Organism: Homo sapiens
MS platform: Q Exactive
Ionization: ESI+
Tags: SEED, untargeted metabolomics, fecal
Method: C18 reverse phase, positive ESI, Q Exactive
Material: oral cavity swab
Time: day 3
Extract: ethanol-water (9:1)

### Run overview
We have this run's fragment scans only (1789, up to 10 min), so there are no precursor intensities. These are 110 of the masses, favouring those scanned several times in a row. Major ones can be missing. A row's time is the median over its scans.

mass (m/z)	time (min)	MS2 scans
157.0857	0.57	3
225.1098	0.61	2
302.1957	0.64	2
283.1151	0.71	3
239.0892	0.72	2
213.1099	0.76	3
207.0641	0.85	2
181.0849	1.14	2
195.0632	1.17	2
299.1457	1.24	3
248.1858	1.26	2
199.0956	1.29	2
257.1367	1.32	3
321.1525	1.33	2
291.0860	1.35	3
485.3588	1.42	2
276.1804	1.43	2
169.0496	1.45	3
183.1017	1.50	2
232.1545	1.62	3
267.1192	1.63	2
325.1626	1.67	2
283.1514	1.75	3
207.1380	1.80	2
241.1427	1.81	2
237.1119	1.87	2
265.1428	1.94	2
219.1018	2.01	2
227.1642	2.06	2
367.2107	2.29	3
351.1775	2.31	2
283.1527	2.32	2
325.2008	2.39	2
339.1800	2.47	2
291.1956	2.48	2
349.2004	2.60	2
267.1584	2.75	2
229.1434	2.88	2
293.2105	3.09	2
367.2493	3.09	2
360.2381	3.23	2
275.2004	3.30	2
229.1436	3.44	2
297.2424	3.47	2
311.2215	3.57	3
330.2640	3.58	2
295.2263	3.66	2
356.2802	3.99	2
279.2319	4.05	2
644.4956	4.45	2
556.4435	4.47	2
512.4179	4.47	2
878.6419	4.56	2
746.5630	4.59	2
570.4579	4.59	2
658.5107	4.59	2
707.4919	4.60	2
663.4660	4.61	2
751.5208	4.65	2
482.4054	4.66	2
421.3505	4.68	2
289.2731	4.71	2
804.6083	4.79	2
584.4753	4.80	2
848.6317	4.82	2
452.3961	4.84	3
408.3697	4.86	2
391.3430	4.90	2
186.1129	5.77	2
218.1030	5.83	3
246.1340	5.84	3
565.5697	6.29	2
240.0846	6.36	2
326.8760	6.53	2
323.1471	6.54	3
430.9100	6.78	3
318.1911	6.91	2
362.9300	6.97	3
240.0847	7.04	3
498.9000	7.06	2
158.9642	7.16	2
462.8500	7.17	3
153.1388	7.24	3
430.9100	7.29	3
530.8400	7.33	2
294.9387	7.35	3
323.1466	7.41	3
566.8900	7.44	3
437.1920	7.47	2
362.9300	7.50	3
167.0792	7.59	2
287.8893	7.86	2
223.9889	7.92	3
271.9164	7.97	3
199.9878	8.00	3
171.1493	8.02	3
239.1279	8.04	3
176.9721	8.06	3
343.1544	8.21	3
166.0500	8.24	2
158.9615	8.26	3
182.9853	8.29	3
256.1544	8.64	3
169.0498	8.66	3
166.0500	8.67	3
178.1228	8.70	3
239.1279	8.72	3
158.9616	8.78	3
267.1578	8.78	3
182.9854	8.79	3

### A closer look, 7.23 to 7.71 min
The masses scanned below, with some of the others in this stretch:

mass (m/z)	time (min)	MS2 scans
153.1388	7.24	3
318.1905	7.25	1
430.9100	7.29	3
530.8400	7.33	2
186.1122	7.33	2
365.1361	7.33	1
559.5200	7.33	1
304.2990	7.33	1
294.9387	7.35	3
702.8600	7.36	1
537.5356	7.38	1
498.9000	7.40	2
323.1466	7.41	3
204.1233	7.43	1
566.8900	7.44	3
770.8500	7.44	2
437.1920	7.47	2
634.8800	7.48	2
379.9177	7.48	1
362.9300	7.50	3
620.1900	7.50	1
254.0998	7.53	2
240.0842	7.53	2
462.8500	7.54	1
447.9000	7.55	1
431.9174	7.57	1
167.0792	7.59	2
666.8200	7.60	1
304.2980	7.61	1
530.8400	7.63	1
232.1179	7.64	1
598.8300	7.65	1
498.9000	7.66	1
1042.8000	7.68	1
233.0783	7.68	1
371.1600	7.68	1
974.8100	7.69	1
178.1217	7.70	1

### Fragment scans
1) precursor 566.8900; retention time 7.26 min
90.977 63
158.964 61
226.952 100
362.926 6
Likely salt cluster ion.

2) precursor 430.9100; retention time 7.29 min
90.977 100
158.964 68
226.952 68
Likely salt cluster ion.

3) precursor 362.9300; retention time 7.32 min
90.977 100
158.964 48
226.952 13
Likely salt cluster ion.

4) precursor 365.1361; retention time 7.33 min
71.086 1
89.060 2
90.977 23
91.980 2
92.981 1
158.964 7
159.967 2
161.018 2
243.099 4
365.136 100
Ion formula C20H22NaO5+; adduct and structure open. Another ion of the same compound would help confirm this.

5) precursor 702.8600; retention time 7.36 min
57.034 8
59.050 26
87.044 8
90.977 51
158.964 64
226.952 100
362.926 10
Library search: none. No formula scored well. Small ions: 87.044 C4H7O2+, 59.050 C3H7O+, 57.034 C3H5O+.

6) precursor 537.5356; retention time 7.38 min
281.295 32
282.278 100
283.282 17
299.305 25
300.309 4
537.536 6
[M+H]+ of C34H68N2O2; a weak lead is N-[2-(hexadecanoylamino)ethyl]hexadecanamide, CCCCCCCCCCCCCCCC(=O)NCCNC(=O)CCCCCCCCCCCCCCC or something close to it. Likely class: Fatty Acyls.
Assigned peaks:
  537.536 C34H69N2O2+ precursor
  299.305 C18H39N2O+
  282.278 C18H36NO+
  281.295 C18H37N2+

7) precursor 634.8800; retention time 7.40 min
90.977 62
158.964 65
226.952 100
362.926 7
Likely salt cluster ion.

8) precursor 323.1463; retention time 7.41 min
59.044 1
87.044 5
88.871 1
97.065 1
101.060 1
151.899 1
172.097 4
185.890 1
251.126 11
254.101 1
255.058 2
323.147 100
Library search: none. No formula scored well. Small ions: 87.044 C4H7O2+.

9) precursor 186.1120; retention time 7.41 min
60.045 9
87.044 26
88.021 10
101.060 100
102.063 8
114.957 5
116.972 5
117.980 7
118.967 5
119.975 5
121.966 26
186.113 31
Ion formula probably C9H16NO3+.
Assigned peaks:
  186.113 C9H16NO3+ precursor
  101.060 C5H9O2+
  87.044 C4H7O2+
  60.045 C2H6NO+

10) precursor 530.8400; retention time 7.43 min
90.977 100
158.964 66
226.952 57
Likely salt cluster ion: C5H9O12Cl2Na7K+.

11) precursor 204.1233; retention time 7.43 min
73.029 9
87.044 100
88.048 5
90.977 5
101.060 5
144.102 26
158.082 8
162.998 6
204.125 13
Ion formula probably C9H18NO4+.
Assigned peaks:
  204.125 C9H18NO4+ precursor
  158.082 C7H12NO3+
  144.102 C7H14NO2+
  101.060 C5H9O2+
  87.044 C4H7O2+
  73.029 C3H5O2+

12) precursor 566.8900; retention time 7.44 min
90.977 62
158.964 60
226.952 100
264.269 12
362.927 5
Likely salt cluster ion.

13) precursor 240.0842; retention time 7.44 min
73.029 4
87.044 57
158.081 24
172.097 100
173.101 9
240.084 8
C9H15NNaO5+; most likely C9H15NO5 as [M+Na]+. No structure assigned. Another ion of the same compound would help confirm this.
Assigned peaks:
  240.084 C9H15NNaO5+ precursor
  172.097 C8H14NO3+
  158.081 C7H12NO3+
  87.044 C4H7O2+
  73.029 C3H5O2+

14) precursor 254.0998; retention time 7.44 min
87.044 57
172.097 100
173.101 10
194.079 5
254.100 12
Tentatively 2-[acetyl(2-acetyloxyethyl)amino]ethyl acetate, CC(=O)OCCN(CCOC(C)=O)C(C)=O (C10H17NO5, [M+Na]+). Likely class: Carboxylic acids and derivatives.
Possible structures for C10H17NO5 [M+Na]+ (probability):
  2-[acetyl(2-acetyloxyethyl)amino]ethyl acetate, CC(=O)OCCN(CCOC(C)=O)C(C)=O 0.65
  none of these 0.35
Assigned peaks:
  254.100 C10H17NNaO5+ precursor
  194.079 C8H13NNaO3+
  172.097 C8H14NO3+
  87.044 C4H7O2+

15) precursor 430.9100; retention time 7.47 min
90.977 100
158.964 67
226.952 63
Likely salt cluster ion.

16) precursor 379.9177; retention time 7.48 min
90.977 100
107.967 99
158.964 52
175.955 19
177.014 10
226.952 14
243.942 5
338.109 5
Likely inorganic or metal-containing ion.

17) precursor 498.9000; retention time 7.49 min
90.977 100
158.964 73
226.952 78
Likely salt cluster ion.

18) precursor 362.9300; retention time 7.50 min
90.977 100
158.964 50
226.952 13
Likely salt cluster ion.

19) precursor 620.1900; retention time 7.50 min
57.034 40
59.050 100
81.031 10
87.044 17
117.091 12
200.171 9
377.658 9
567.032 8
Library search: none. Candidate ion formulas, none certain: C34H31NNaO9+, score 0.29; C36H30NO9+, score 0.10. Small ions: 117.091 C6H13O2+, 87.044 C4H7O2+, 59.050 C3H7O+, 57.034 C3H5O+.

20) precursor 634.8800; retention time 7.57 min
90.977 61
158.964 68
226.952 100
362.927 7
Likely salt cluster ion.

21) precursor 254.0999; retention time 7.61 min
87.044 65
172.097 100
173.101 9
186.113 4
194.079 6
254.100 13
Tentatively 2-[acetyl(2-acetyloxyethyl)amino]ethyl acetate, CC(=O)OCCN(CCOC(C)=O)C(C)=O (C10H17NO5, [M+Na]+). Likely class: Carboxylic acids and derivatives.
Possible structures for C10H17NO5 [M+Na]+ (probability):
  2-[acetyl(2-acetyloxyethyl)amino]ethyl acetate, CC(=O)OCCN(CCOC(C)=O)C(C)=O 0.65
  none of these 0.35
Assigned peaks:
  254.100 C10H17NNaO5+ precursor
  194.079 C8H13NNaO3+
  186.113 C9H16NO3+
  172.097 C8H14NO3+
  87.044 C4H7O2+

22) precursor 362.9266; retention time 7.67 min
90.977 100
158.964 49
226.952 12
Likely salt cluster ion.

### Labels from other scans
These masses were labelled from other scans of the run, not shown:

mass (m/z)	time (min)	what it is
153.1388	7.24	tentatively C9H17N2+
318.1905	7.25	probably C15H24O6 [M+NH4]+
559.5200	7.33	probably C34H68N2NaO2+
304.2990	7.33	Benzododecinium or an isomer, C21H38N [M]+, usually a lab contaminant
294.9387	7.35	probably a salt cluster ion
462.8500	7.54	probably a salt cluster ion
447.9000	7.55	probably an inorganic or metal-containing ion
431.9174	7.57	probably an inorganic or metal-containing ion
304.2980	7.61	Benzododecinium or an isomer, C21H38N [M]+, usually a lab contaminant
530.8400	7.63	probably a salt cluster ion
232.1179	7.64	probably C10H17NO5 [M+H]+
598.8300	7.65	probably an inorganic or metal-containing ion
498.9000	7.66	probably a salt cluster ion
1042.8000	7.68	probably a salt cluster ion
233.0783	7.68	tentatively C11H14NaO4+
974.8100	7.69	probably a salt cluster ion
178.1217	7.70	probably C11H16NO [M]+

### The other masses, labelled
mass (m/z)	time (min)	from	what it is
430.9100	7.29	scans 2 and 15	probably a salt cluster ion
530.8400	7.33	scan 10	probably a salt cluster ion
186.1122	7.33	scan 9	tentatively C9H16NO3+
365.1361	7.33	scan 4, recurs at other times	probably C20H22NaO5+ (perhaps background, or a peak's tail)
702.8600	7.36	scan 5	unknown
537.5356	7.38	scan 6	tentatively N-[2-(hexadecanoylamino)ethyl]hexadecanamide or an isomer, C34H68N2O2 [M+H]+, usually a lab contaminant
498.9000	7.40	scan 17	probably a salt cluster ion
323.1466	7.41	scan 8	unknown
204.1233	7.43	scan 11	tentatively C9H18NO4+
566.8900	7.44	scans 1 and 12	probably a salt cluster ion
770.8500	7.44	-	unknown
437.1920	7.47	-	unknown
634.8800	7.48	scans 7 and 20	probably a salt cluster ion
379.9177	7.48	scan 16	probably an inorganic or metal-containing ion
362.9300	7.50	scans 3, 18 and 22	probably a salt cluster ion
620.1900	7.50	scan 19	unknown
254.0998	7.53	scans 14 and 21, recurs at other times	tentatively 2-[acetyl(2-acetyloxyethyl)amino]ethyl acetate, C10H17NO5 [M+Na]+, usually a lab contaminant (perhaps background, or a peak's tail)
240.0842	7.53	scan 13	probably C9H15NO5 [M+Na]+
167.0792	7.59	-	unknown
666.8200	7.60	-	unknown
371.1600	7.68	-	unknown